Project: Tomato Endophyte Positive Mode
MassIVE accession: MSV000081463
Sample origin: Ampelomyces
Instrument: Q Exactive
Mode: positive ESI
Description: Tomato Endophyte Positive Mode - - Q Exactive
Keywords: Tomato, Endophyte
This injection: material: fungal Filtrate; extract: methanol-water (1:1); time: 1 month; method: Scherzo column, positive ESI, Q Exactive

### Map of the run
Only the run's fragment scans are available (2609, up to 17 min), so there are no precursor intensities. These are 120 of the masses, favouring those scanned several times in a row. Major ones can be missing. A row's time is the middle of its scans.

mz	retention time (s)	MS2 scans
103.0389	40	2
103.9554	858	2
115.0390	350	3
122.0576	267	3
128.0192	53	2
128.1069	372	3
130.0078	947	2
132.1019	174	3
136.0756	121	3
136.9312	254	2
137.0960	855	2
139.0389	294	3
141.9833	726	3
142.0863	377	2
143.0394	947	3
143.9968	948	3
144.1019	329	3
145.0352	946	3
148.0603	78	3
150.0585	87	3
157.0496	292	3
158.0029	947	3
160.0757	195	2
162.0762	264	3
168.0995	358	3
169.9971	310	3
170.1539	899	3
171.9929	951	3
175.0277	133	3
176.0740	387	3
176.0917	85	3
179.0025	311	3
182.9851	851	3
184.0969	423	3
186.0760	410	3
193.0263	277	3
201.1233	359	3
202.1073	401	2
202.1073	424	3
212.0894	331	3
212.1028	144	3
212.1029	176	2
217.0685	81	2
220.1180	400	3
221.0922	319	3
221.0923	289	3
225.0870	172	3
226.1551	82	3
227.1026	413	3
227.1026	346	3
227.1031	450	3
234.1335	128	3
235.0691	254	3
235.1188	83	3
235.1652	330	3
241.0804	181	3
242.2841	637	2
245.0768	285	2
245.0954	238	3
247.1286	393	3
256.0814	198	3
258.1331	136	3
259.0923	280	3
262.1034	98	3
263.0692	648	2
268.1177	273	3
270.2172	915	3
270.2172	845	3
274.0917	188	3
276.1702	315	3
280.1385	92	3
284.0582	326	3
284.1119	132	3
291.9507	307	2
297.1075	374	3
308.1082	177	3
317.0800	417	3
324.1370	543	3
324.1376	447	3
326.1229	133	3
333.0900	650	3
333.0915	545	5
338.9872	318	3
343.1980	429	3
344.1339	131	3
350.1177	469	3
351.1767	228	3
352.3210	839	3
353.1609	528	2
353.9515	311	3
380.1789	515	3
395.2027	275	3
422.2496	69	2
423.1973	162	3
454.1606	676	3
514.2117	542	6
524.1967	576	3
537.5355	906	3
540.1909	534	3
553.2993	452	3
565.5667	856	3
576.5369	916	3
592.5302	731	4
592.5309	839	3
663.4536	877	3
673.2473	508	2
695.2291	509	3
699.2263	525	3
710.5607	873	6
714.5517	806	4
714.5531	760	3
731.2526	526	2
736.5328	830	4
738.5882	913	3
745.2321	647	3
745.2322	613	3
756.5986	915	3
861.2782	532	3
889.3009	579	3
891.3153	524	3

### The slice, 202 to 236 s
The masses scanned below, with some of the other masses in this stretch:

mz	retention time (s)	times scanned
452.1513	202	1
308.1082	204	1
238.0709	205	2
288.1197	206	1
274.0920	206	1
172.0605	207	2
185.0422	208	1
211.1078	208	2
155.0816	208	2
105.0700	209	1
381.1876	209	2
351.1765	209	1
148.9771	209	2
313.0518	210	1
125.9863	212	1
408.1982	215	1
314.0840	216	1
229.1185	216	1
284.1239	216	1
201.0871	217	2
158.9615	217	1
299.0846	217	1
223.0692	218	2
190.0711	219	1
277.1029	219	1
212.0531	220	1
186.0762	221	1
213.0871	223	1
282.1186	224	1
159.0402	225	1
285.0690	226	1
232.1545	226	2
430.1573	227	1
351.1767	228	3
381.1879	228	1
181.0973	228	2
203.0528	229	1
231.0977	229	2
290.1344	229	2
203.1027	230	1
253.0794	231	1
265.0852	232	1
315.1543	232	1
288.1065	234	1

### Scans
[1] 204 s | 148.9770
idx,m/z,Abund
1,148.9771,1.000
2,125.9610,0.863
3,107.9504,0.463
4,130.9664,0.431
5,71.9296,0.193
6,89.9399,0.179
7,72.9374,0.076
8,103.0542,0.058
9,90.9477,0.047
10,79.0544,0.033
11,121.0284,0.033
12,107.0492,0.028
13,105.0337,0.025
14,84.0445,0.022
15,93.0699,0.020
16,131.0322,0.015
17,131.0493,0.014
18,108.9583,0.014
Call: Likely iron adduct ion: FeC2H7NO3+.

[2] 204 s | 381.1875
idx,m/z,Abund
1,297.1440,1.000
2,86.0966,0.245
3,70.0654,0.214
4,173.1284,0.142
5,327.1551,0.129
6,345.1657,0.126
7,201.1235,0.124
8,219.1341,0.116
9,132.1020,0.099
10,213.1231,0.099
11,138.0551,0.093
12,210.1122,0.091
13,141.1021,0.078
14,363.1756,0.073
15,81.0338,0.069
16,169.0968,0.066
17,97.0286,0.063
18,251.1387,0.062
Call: Ion C15H29N2O9+, likely [M+H]+ of C15H28N2O9; structure open.
Peak assignments: 363.1756 = C15H27N2O8+ loss of H2O | 345.1657 = C15H25N2O7+ loss of 2 H2O | 327.1551 = C15H23N2O6+ loss of 3 H2O | 297.1440 = C14H21N2O5+ | 251.1387 = C13H19N2O3+ | 219.1341 = C9H19N2O4+ loss of C6H10O5 | 213.1231 = C10H17N2O3+ loss of C5H12O6 | 201.1235 = C9H17N2O3+ loss of C6H12O6 | 173.1284 = C8H17N2O2+ | 169.0968 = C8H13N2O2+ | 141.1021 = C7H13N2O+ | 138.0551 = C7H8NO2+ | 132.1020 = C6H14NO2+ | 97.0286 = C5H5O2+ | 86.0966 = C5H12N+ | 81.0338 = C5H5O+ | 70.0654 = C4H8N+

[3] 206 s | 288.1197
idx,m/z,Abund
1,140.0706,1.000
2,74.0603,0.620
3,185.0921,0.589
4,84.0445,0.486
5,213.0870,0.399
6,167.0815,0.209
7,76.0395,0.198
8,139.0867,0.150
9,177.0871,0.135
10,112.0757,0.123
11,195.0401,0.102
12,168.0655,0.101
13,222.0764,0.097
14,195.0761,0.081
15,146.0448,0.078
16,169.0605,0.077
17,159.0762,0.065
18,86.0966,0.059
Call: Ion formula probably C11H18N3O6+.
Peak assignments: 213.0870 = C9H13N2O4+ loss of C2H5NO2 | 195.0761 = C9H11N2O3+ loss of C2H7NO3 | 195.0401 = C8H7N2O4+ | 185.0921 = C8H13N2O3+ loss of C3H5NO3 | 177.0871 = C6H13N2O4+ loss of C5H5NO2 | 169.0605 = C7H9N2O3+ loss of C4H9NO3 | 168.0655 = C8H10NO3+ loss of C3H8N2O3 | 167.0815 = C8H11N2O2+ loss of C3H7NO4 | 159.0762 = C6H11N2O3+ loss of C5H7NO3 | 146.0448 = C5H8NO4+ loss of C6H10N2O2 | 140.0706 = C7H10NO2+ loss of C4H8N2O4 | 139.0867 = C7H11N2O+ loss of C4H7NO5 | 112.0757 = C6H10NO+ loss of C5H8N2O5 | 86.0966 = C5H12N+ | 84.0445 = C4H6NO+ | 76.0395 = C2H6NO2+ | 74.0603 = C3H8NO+

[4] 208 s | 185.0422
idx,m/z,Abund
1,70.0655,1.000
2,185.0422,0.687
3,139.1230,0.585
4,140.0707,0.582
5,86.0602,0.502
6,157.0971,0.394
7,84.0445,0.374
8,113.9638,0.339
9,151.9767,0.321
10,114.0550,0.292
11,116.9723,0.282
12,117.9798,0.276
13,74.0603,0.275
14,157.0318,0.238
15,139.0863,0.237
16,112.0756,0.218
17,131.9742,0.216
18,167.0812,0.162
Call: Formula: undetermined. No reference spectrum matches.

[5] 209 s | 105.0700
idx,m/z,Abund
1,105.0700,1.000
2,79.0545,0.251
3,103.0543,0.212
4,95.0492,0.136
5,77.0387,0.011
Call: Composition C8H9+; not identified further.

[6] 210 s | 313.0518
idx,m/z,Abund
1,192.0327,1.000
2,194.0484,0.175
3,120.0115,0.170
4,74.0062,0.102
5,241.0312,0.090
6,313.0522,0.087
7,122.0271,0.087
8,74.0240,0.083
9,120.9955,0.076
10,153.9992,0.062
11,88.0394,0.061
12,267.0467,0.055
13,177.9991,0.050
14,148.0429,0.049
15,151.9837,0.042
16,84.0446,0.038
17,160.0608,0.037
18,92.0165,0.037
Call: Ion C9H17N2O6S2+, likely [M+H]+ of C9H16N2O6S2; structure open.
Chance of each structure for C9H16N2O6S2 [M+H]+: CC(O)C(=O)NC(CSSCC(N)C(=O)O)C(=O)O (in silico): 0.22 | something else: 0.78
Peak assignments: 313.0522 = C9H17N2O6S2+ precursor | 267.0467 = C8H15N2O4S2+ loss of CH2O2 | 241.0312 = C6H13N2O4S2+ loss of C3H4O2 | 194.0484 = C6H12NO4S+ loss of C3H5NO2S | 192.0327 = C6H10NO4S+ loss of C3H7NO2S | 177.9991 = C5H8NO2S2+ loss of C4H9NO4 | 153.9992 = C3H8NO2S2+ loss of C6H9NO4 | 151.9837 = C3H6NO2S2+ loss of C6H11NO4 | 148.0429 = C5H10NO2S+ loss of C4H7NO4S | 122.0271 = C3H8NO2S+ loss of C6H9NO4S | 120.9955 = C3H5O3S+ loss of C6H12N2O3S | 120.0115 = C3H6NO2S+ loss of C6H11NO4S | 88.0394 = C3H6NO2+ | 74.0240 = C2H4NO2+ | 74.0062 = C2H4NS+

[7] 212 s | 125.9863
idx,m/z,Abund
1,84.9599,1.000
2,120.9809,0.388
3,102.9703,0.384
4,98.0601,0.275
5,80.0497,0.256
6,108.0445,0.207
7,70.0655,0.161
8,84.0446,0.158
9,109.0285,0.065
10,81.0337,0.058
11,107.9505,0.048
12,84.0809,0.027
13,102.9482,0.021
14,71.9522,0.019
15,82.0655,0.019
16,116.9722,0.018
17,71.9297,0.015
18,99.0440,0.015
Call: Likely calcium adduct ion: CaC3H4NO2+.

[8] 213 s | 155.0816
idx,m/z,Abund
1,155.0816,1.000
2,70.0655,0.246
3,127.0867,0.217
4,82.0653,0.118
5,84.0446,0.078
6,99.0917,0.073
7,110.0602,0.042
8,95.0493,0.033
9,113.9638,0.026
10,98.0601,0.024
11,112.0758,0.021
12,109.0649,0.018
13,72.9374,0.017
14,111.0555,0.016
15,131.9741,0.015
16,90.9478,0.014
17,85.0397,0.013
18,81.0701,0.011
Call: Composition C7H11N2O2+; not identified further. Likely class: Carboxylic acids and derivatives.
Peak assignments: 155.0816 = C7H11N2O2+ precursor | 127.0867 = C6H11N2O+ loss of CO | 112.0758 = C6H10NO+ loss of HNCO | 111.0555 = C5H7N2O+ loss of C2H4O | 110.0602 = C6H8NO+ loss of CH3NO | 99.0917 = C5H11N2+ loss of C2O2 | 98.0601 = C5H8NO+ loss of C2H3NO | 95.0493 = C6H7O+ loss of CH4N2O | 85.0397 = C3H5N2O+ loss of C4H6O | 84.0446 = C4H6NO+ loss of C3H5NO | 82.0653 = C5H8N+ loss of C2H3NO2 | 81.0701 = C6H9+ loss of CH2N2O2 | 70.0655 = C4H8N+ loss of C3H3NO2

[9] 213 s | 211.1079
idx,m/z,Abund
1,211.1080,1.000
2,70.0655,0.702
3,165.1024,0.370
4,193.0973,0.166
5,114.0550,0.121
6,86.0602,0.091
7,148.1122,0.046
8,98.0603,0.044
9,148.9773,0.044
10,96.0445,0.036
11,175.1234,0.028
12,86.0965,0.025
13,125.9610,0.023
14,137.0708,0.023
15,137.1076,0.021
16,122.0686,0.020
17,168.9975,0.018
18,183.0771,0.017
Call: Composition C10H15N2O3+; not identified further.
Peak assignments: 211.1080 = C10H15N2O3+ precursor | 193.0973 = C10H13N2O2+ loss of H2O | 165.1024 = C9H13N2O+ loss of CH2O2 | 114.0550 = C5H8NO2+ loss of C5H7NO | 98.0603 = C5H8NO+ loss of C5H7NO2 | 96.0445 = C5H6NO+ loss of C5H9NO2 | 86.0602 = C4H8NO+ loss of C6H7NO2 | 70.0655 = C4H8N+ loss of C6H7NO3

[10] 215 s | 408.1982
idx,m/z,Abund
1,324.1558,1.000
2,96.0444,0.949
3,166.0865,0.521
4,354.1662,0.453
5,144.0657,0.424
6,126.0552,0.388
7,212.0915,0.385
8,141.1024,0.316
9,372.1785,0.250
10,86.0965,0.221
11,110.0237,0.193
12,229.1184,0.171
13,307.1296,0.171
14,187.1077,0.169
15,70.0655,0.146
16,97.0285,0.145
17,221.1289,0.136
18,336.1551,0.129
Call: Ion C16H30N3O9+, likely [M+H]+ of C16H29N3O9; structure open.
Peak assignments: 354.1662 = C16H24N3O6+ loss of 3 H2O | 336.1551 = C16H22N3O5+ | 324.1558 = C15H22N3O5+ | 307.1296 = C15H19N2O5+ | 229.1184 = C10H17N2O4+ loss of C6H13NO5 | 221.1289 = C12H17N2O2+ | 212.0915 = C10H14NO4+ loss of C6H16N2O5 | 187.1077 = C8H15N2O3+ | 166.0865 = C9H12NO2+ | 144.0657 = C6H10NO3+ | 141.1024 = C7H13N2O+ | 126.0552 = C6H8NO2+ | 110.0237 = C5H4NO2+ | 97.0285 = C5H5O2+ | 96.0444 = C5H6NO+ | 86.0965 = C5H12N+ | 70.0655 = C4H8N+

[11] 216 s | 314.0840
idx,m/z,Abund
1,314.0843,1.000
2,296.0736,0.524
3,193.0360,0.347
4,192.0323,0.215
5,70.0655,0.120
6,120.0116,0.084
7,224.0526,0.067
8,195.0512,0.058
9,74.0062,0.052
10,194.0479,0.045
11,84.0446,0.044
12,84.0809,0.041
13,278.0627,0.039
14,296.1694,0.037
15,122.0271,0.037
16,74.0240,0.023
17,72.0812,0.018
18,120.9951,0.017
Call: Precursor loses H2O to 296.0736. Low-mass fragments fit 84.0809 C5H10N+, 84.0446 C4H6NO+, 70.0655 C4H8N+. Formula: undetermined. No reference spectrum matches.

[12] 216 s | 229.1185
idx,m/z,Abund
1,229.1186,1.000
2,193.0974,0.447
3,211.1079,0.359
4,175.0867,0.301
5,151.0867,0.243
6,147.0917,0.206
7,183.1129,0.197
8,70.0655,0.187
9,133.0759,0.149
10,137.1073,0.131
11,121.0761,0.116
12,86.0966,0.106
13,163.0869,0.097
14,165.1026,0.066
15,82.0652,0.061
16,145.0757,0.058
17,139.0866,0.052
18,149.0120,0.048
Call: Composition C10H17N2O4+; not identified further.
Peak assignments: 229.1186 = C10H17N2O4+ precursor | 211.1079 = C10H15N2O3+ loss of H2O | 193.0974 = C10H13N2O2+ loss of 2 H2O | 183.1129 = C9H15N2O2+ loss of CH2O2 | 175.0867 = C10H11N2O+ loss of 3 H2O | 165.1026 = C9H13N2O+ loss of CH2O2 + H2O | 163.0869 = C9H11N2O+ | 151.0867 = C8H11N2O+ loss of C2H6O3 | 147.0917 = C9H11N2+ | 145.0757 = C9H9N2+ | 139.0866 = C7H11N2O+ loss of C3H6O3 | 137.1073 = C8H13N2+ loss of C2H4O4 | 133.0759 = C8H9N2+ | 121.0761 = C7H9N2+ loss of C3H8O4 | 86.0966 = C5H12N+ loss of C5H5NO4 | 82.0652 = C5H8N+ loss of C5H9NO4 | 70.0655 = C4H8N+ loss of C6H9NO4

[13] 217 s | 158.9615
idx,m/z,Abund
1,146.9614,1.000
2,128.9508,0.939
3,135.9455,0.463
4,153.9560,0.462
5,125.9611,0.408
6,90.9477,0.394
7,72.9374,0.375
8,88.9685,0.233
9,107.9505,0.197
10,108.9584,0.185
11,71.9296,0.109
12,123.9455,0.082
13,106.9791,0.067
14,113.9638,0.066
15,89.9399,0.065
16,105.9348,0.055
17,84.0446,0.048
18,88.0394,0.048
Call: Reads as salt cluster ion.

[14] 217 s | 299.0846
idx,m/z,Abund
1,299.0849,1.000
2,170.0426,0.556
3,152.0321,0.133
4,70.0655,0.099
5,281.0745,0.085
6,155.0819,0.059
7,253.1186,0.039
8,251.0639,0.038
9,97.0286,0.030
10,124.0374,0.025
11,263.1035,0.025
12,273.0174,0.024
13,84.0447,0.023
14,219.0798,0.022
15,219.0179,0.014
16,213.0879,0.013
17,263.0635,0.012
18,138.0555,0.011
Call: [M+Na]+ of C10H16N2O7; best candidate, uncertain: .gamma.-Glutamyl-L-glutamic Acid, NC(CCC(=O)NC(CCC(=O)O)C(=O)O)C(=O)O. Likely class: Carboxylic acids and derivatives.
Chance of each structure for C10H16N2O7 [M+Na]+: .gamma.-Glutamyl-L-glutamic Acid, NC(CCC(=O)NC(CCC(=O)O)C(=O)O)C(=O)O: 0.62 | Glu-glu, NC(CCC(=O)O)C(=O)NC(CCC(=O)O)C(=O)O: 0.23 | something else: 0.15
Peak assignments: 299.0849 = C10H16N2NaO7+ precursor | 281.0745 = C10H14N2NaO6+ loss of H2O | 251.0639 = C9H12N2NaO5+ loss of CH4O2 | 170.0426 = C5H9NNaO4+ loss of C5H7NO3 | 155.0819 = C7H11N2O2+ loss of C3H5NaO5 | 152.0321 = C5H7NNaO3+ loss of C5H9NO4 | 124.0374 = C4H7NNaO2+ loss of C6H9NO5 | 97.0286 = C5H5O2+ | 84.0447 = C4H6NO+ | 70.0655 = C4H8N+

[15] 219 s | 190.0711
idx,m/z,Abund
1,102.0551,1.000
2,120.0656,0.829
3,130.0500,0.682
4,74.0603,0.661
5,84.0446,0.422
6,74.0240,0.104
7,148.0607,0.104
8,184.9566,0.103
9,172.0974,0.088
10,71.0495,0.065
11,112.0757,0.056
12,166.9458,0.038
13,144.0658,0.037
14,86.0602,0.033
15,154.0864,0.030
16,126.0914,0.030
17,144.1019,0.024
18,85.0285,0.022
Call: [M+H]+ of C7H11NO5; best candidate, uncertain: N-acetyl-dl-glutamic acid, CC(=O)NC(CCC(=O)O)C(=O)O. Likely class: Carboxylic acids and derivatives.
Chance of each structure for C7H11NO5 [M+H]+: N-acetyl-dl-glutamic acid, CC(=O)NC(CCC(=O)O)C(=O)O: 0.59 | something else: 0.41
Peak assignments: 148.0607 = C5H10NO4+ loss of C2H2O | 130.0500 = C5H8NO3+ loss of C2H4O2 | 120.0656 = C4H10NO3+ loss of C3H2O2 | 112.0757 = C6H10NO+ loss of CH2O4 | 102.0551 = C4H8NO2+ loss of C3H4O3 | 84.0446 = C4H6NO+ loss of C3H6O4 | 74.0603 = C3H8NO+ loss of C4H4O4 | 74.0240 = C2H4NO2+ loss of C5H8O3 | 71.0495 = C4H7O+ loss of C3H5NO4

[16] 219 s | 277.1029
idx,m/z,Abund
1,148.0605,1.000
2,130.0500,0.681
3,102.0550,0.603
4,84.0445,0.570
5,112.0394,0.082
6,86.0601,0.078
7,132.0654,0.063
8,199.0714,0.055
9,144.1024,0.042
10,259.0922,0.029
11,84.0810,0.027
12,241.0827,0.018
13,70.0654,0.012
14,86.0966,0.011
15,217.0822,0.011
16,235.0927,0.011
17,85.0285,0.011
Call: Elutes with scan 14, and together they fit one molecule, C10H16N2O7, as [M+Na]+ there and [M+H]+ here. Likely .gamma.-Glutamyl-L-glutamic Acid, NC(CCC(=O)NC(CCC(=O)O)C(=O)O)C(=O)O (C10H16N2O7, [M+H]+).
Chance of each structure for C10H16N2O7 [M+H]+: .gamma.-Glutamyl-L-glutamic Acid, NC(CCC(=O)NC(CCC(=O)O)C(=O)O)C(=O)O: 0.81 | Glu-glu, NC(CCC(=O)O)C(=O)NC(CCC(=O)O)C(=O)O: 0.05 | something else: 0.14
Peak assignments: 199.0714 = C8H11N2O4+ loss of C2H6O3 | 148.0605 = C5H10NO4+ (piece *NC(CCC(=O)O)C(=O)O) | 144.1024 = C7H14NO2+ loss of C3H3NO5 | 132.0654 = C5H10NO3+ (piece *C(=O)CCC(N)C(=O)O) | 130.0500 = C5H8NO3+ (piece *C(=O)CCC(N)C(=O)O) | 112.0394 = C5H6NO2+ loss of C5H11NO5 | 102.0550 = C4H8NO2+ (piece *CCC(N)C(=O)O) | 86.0601 = C4H8NO+ loss of C6H9NO6 | 84.0445 = C4H6NO+ loss of C6H11NO6

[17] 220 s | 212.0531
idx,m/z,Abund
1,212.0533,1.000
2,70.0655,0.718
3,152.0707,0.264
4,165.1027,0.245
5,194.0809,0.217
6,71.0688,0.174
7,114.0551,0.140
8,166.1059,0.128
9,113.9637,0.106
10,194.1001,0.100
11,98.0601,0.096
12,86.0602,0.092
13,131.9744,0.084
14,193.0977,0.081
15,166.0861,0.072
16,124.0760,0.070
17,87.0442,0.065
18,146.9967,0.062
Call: Elutes with scan 15, and the two masses fit one molecule, C7H11NO5, as [M+H]+ there and [M+Na]+ here. So this ion is probably C7H11NNaO5+.

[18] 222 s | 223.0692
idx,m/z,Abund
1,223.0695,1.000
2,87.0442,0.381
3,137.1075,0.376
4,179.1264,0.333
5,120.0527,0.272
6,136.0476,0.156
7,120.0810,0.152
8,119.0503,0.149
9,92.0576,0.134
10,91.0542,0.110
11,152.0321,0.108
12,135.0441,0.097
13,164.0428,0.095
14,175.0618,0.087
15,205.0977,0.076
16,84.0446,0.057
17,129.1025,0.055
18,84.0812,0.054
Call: Ion formula probably C8H12N2NaO4+.
Chance of each structure for C8H12N2O4 [M+Na]+: 3-[(2S,5S)-5-methyl-3,6-dioxopiperazin-2-yl]propanoic acid, CC1NC(=O)C(CCC(=O)O)NC1=O: 0.24 | something else: 0.76
Peak assignments: 223.0695 = C8H12N2NaO4+ precursor | 152.0321 = C5H7NNaO3+ loss of C3H5NO | 135.0441 = C8H7O2+ | 120.0810 = C8H10N+ loss of H2NNaO4 | 91.0542 = C7H7+ loss of CH5N2NaO4 | 87.0442 = C4H7O2+ loss of C4H5N2NaO2 | 84.0812 = C5H10N+ loss of C3H2NNaO4 | 84.0446 = C4H6NO+ loss of C4H6NNaO3

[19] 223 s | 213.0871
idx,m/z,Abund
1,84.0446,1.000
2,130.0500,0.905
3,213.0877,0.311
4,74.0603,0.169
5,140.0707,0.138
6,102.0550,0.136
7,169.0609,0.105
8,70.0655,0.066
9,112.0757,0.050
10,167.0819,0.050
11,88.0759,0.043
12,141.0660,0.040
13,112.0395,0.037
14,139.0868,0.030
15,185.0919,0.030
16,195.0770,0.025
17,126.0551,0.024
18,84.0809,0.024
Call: Composition C9H13N2O4+; not identified further.
Peak assignments: 213.0877 = C9H13N2O4+ precursor | 169.0609 = C7H9N2O3+ loss of C2H4O | 167.0819 = C8H11N2O2+ loss of CH2O2 | 141.0660 = C6H9N2O2+ loss of C3H4O2 | 140.0707 = C7H10NO2+ loss of C2H3NO2 | 130.0500 = C5H8NO3+ loss of C4H5NO | 112.0757 = C6H10NO+ loss of C3H3NO3 | 102.0550 = C4H8NO2+ loss of C5H5NO2 | 88.0759 = C4H10NO+ loss of C5H3NO3 | 84.0446 = C4H6NO+ loss of C5H7NO3 | 74.0603 = C3H8NO+ loss of C6H5NO3 | 70.0655 = C4H8N+ loss of C5H5NO4

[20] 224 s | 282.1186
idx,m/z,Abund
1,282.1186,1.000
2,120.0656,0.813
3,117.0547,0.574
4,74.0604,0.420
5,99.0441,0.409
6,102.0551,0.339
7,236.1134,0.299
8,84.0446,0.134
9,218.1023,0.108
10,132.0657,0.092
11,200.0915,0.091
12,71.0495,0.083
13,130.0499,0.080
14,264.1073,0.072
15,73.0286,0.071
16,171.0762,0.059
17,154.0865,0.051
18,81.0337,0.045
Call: Ion C10H20NO8+, likely [M+H]+ of C10H19NO8; structure open.
Chance of each structure for C10H19NO8 [M+H]+: CC(O)C(NC(=O)C(O)CC(O)C(O)CO)C(=O)O (in silico): 0.11 | something else: 0.89
Peak assignments: 282.1186 = C10H20NO8+ precursor | 264.1073 = C10H18NO7+ loss of H2O | 236.1134 = C9H18NO6+ loss of CH2O2 | 218.1023 = C9H16NO5+ loss of CH2O2 + H2O | 200.0915 = C9H14NO4+ | 154.0865 = C8H12NO2+ | 132.0657 = C5H10NO3+ loss of C5H10O5 | 130.0499 = C5H8NO3+ loss of C5H12O5 | 120.0656 = C4H10NO3+ loss of C6H10O5 | 117.0547 = C5H9O3+ loss of C5H11NO5 | 102.0551 = C4H8NO2+ loss of C6H12O6 | 99.0441 = C5H7O2+ loss of C5H13NO6 | 84.0446 = C4H6NO+ loss of C6H14O7 | 81.0337 = C5H5O+ | 74.0604 = C3H8NO+ | 73.0286 = C3H5O2+ | 71.0495 = C4H7O+

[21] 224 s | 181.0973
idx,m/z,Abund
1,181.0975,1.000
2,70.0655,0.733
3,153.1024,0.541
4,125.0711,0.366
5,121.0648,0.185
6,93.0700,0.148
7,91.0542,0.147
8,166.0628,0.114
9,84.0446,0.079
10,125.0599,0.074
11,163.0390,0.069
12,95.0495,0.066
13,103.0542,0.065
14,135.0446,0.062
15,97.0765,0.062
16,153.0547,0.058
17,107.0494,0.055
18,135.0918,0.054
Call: Composition C9H13N2O2+; not identified further.
Peak assignments: 181.0975 = C9H13N2O2+ precursor | 153.1024 = C8H13N2O+ loss of CO | 135.0918 = C8H11N2+ loss of CH2O2 | 135.0446 = C8H7O2+ loss of CH6N2 | 125.0711 = C6H9N2O+ loss of C3H4O | 125.0599 = C7H9O2+ loss of C2H4N2 | 121.0648 = C8H9O+ loss of CH4N2O | 107.0494 = C7H7O+ loss of C2H6N2O | 103.0542 = C8H7+ loss of CH6N2O2 | 97.0765 = C5H9N2+ loss of C4H4O2 | 95.0495 = C6H7O+ loss of C3H6N2O | 93.0700 = C7H9+ loss of C2H4N2O2 | 91.0542 = C7H7+ loss of C2H6N2O2 | 84.0446 = C4H6NO+ loss of C5H7NO | 70.0655 = C4H8N+ loss of C5H5NO2

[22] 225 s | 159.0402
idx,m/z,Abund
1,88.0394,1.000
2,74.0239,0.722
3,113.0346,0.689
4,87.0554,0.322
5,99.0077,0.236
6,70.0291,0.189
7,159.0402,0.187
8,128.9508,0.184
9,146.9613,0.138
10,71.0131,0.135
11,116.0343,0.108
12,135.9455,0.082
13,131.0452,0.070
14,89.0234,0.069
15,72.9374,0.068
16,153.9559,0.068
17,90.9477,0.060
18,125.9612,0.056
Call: [M+H]+ of Dihydroorotic acid (C5H6N2O4); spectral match. O=C1CC(C(=O)O)NC(=O)N1 Regioisomers cannot be ruled out by MS2.
Peak assignments: 159.0402 = C5H7N2O4+ precursor | 131.0452 = C4H7N2O3+ loss of CO | 116.0343 = C4H6NO3+ loss of HNCO | 113.0346 = C4H5N2O2+ loss of CH2O2 | 99.0077 = C4H3O3+ loss of CH4N2O | 89.0234 = C3H5O3+ loss of C2H2N2O | 88.0394 = C3H6NO2+ loss of C2HNO2 | 87.0554 = C3H7N2O+ loss of C2O3 | 74.0239 = C2H4NO2+ loss of C3H3NO2 | 71.0131 = C3H3O2+ loss of C2H4N2O2 | 70.0291 = C3H4NO+ loss of C2H3NO3

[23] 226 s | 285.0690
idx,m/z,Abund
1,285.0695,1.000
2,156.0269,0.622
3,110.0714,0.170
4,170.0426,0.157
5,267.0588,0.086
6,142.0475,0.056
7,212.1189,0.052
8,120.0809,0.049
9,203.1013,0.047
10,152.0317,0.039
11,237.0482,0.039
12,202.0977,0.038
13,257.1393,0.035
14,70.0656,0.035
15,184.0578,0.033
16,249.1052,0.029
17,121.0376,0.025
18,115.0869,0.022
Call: Ion C9H14N2NaO7+, likely [M+Na]+ of C9H14N2O7; structure open. A better scan would help confirm this.
Chance of each structure for C9H14N2O7 [M+Na]+: NC(=O)CCC(NC(=O)CC(O)C(=O)O)C(=O)O (in silico): 0.14 | something else: 0.86
Peak assignments: 285.0695 = C9H14N2NaO7+ precursor | 267.0588 = C9H12N2NaO6+ loss of H2O | 237.0482 = C8H10N2NaO5+ loss of CH4O2 | 184.0578 = C6H11NNaO4+ loss of C3H3NO3 | 170.0426 = C5H9NNaO4+ loss of C4H5NO3 | 156.0269 = C4H7NNaO4+ loss of C5H7NO3 | 152.0317 = C5H7NNaO3+ loss of C4H7NO4 | 142.0475 = C4H9NNaO3+ loss of C5H5NO4 | 121.0376 = C4H6N2NaO+ loss of C5H8O6 | 120.0809 = C8H10N+ loss of CH4NNaO7 | 70.0656 = C4H8N+

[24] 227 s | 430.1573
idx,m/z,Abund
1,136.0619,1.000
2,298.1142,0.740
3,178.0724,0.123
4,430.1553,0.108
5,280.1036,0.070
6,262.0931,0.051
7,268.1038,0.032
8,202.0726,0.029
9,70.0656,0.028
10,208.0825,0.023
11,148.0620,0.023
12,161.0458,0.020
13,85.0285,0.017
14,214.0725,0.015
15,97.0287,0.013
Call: Ion C16H24N5O9+, likely [M+H]+ of C16H23N5O9; structure open.
Chance of each structure for C16H23N5O9 [M+H]+: OCC1OC(Nc2ncnc3c2ncn3C2OC(CO)C(O)C2O)C(O)C(O)C1O (in silico): 0.10 | N=C1N=CN=C2N(C3OC(CO)C(O)C3O)C=NC12C1OC(CO)C(O)C(O)C1O: 0.07 | O=C(CNc1ncnc2c1ncn2C1OC(CO)C(O)C1O)C(O)C(O)C(O)CO (in silico): 0.03 | something else: 0.80
Peak assignments: 430.1553 = C16H24N5O9+ precursor | 298.1142 = C11H16N5O5+ loss of C5H8O4 | 178.0724 = C7H8N5O+ | 136.0619 = C5H6N5+

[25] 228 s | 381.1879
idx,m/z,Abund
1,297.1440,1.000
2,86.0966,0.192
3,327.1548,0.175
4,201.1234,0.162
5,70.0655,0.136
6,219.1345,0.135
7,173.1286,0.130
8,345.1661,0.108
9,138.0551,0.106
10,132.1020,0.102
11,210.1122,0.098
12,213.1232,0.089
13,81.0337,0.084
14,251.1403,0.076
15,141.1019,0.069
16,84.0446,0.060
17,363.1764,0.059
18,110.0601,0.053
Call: Ion C15H29N2O9+, likely [M+H]+ of C15H28N2O9; structure open.
Peak assignments: 363.1764 = C15H27N2O8+ loss of H2O | 345.1661 = C15H25N2O7+ loss of 2 H2O | 327.1548 = C15H23N2O6+ loss of 3 H2O | 297.1440 = C14H21N2O5+ | 219.1345 = C9H19N2O4+ loss of C6H10O5 | 213.1232 = C10H17N2O3+ loss of C5H12O6 | 201.1234 = C9H17N2O3+ loss of C6H12O6 | 173.1286 = C8H17N2O2+ | 141.1019 = C7H13N2O+ | 138.0551 = C7H8NO2+ | 132.1020 = C6H14NO2+ | 110.0601 = C6H8NO+ | 86.0966 = C5H12N+ | 84.0446 = C4H6NO+ | 81.0337 = C5H5O+ | 70.0655 = C4H8N+

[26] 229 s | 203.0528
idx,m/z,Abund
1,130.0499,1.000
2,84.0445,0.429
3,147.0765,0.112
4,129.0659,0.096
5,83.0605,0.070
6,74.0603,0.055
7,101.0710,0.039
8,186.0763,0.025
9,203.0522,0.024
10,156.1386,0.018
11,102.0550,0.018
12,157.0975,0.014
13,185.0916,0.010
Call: Ion formula probably C6H12NaO6+. A better scan would help confirm this. Much of the strong signal is not assigned to this ion.

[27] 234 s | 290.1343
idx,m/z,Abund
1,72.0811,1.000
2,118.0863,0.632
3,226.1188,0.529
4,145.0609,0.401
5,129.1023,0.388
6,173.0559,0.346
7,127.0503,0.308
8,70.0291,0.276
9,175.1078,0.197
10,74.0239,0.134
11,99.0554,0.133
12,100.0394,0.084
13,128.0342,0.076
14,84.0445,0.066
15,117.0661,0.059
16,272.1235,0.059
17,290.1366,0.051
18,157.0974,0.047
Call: Ion C11H20N3O6+, likely [M+H]+ of C11H19N3O6; structure open.
Chance of each structure for C11H19N3O6 [M+H]+: Asp-Gly-Val, CC(C)C(NC(=O)CNC(=O)C(N)CC(=O)O)C(=O)O: 0.14 | CC(C)C(NC(=O)CNC(=O)CC(N)C(=O)O)C(=O)O (in silico): 0.04 | something else: 0.82
Peak assignments: 290.1366 = C11H20N3O6+ precursor | 272.1235 = C11H18N3O5+ loss of H2O | 226.1188 = C10H16N3O3+ loss of CH2O2 + H2O | 175.1078 = C7H15N2O3+ loss of C4H5NO3 | 173.0559 = C6H9N2O4+ loss of C5H11NO2 | 157.0974 = C7H13N2O2+ loss of C4H7NO4 | 145.0609 = C5H9N2O3+ loss of C6H11NO3 | 129.1023 = C6H13N2O+ loss of C5H7NO5 | 128.0342 = C5H6NO3+ loss of C6H14N2O3 | 127.0503 = C5H7N2O2+ loss of C6H13NO4 | 118.0863 = C5H12NO2+ loss of C6H8N2O4 | 117.0661 = C4H9N2O2+ loss of C7H11NO4 | 100.0394 = C4H6NO2+ loss of C7H14N2O4 | 99.0554 = C4H7N2O+ loss of C7H13NO5 | 84.0445 = C4H6NO+ | 74.0239 = C2H4NO2+ | 72.0811 = C4H10N+ | 70.0291 = C3H4NO+

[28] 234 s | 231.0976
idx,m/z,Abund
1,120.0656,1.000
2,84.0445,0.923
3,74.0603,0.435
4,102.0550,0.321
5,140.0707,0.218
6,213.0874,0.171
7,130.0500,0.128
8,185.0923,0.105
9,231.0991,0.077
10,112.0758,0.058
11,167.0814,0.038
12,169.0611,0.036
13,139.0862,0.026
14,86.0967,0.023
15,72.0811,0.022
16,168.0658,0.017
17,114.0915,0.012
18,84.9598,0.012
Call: Composition C9H15N2O5+; not identified further.
Chance of each structure: CC(O)C(NC(=O)C1CCC(=O)N1)C(=O)O as [M+H]+: 0.25 | Glu-Thr, CC(O)C(NC(=O)C(N)CCC(=O)O)C(=O)O as [M+H-H2O]+: 0.20 | gamma-glutamylthreonine, CC(O)C(NC(=O)CCC(N)C(=O)O)C(=O)O as [M+H-H2O]+: 0.04 | something else: 0.51
Peak assignments: 231.0991 = C9H15N2O5+ precursor | 213.0874 = C9H13N2O4+ loss of H2O | 185.0923 = C8H13N2O3+ loss of CH2O2 | 140.0707 = C7H10NO2+ loss of C2H5NO3 | 130.0500 = C5H8NO3+ loss of C4H7NO2 | 120.0656 = C4H10NO3+ loss of C5H5NO2 | 112.0758 = C6H10NO+ loss of C3H5NO4 | 102.0550 = C4H8NO2+ loss of C5H7NO3 | 84.0445 = C4H6NO+ loss of C5H9NO4 | 74.0603 = C3H8NO+ loss of C6H7NO4

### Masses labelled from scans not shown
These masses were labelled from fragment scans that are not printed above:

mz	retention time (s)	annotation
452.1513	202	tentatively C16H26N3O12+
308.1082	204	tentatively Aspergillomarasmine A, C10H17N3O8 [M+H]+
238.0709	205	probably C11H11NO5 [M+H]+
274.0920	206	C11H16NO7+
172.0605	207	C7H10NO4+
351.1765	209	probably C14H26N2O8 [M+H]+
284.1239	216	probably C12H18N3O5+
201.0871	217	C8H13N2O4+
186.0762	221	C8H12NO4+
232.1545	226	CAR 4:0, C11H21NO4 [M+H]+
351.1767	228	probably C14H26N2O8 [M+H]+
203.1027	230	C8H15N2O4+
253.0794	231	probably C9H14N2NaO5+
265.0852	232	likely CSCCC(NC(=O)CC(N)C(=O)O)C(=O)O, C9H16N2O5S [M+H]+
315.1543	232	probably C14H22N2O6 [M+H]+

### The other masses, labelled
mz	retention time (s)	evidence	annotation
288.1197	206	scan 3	tentatively C11H18N3O6+
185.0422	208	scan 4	unassigned
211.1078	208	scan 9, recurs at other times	C10H15N2O3+ (perhaps background, or a peak's tail)
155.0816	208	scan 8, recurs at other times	C7H11N2O2+ (perhaps background, or a peak's tail)
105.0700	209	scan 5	probably C8H9+
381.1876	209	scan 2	probably C15H28N2O9 [M+H]+
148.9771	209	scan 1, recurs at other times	probably an iron adduct ion (perhaps background, or a peak's tail)
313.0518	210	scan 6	probably C9H16N2O6S2 [M+H]+
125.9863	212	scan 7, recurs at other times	probably a calcium adduct ion (perhaps background, or a peak's tail)
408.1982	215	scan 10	probably C16H29N3O9 [M+H]+
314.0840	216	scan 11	unassigned
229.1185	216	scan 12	C10H17N2O4+
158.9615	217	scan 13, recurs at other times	probably a salt cluster ion (perhaps background, or a peak's tail)
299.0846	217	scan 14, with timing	probably [M+Na]+ of the molecule that gives 277.1029 (likely .gamma.-Glutamyl-L-glutamic Acid)
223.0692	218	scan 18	tentatively C8H12N2NaO4+
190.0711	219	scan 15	tentatively N-acetyl-dl-glutamic acid, C7H11NO5 [M+H]+
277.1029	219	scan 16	likely .gamma.-Glutamyl-L-glutamic Acid, C10H16N2O7 [M+H]+
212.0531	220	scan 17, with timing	probably [M+Na]+ of the molecule that gives 190.0711 (tentatively N-acetyl-dl-glutamic acid)
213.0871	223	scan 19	C9H13N2O4+
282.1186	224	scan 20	probably C10H19NO8 [M+H]+
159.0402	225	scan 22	putatively Dihydroorotic acid, C5H6N2O4 [M+H]+
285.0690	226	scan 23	probably C9H14N2O7 [M+Na]+
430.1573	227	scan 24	probably C16H23N5O9 [M+H]+
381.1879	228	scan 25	probably C15H28N2O9 [M+H]+
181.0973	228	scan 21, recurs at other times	C9H13N2O2+ (perhaps background, or a peak's tail)
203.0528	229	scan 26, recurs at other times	tentatively C6H12NaO6+ (the spectrum may be mixed) (perhaps background, or a peak's tail)
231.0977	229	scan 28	C9H15N2O5+
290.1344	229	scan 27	probably C11H19N3O6 [M+H]+
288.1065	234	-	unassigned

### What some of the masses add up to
- At 219 s, 2 masses probably come from one molecule, tentatively N-acetyl-dl-glutamic acid (C7H11NO5): 190.0711 [M+H]+ and 212.0531 [M+Na]+.
- At 219 s, 2 masses probably come from one molecule, likely .gamma.-Glutamyl-L-glutamic Acid (C10H16N2O7): 277.1029 [M+H]+ and 299.0846 [M+Na]+.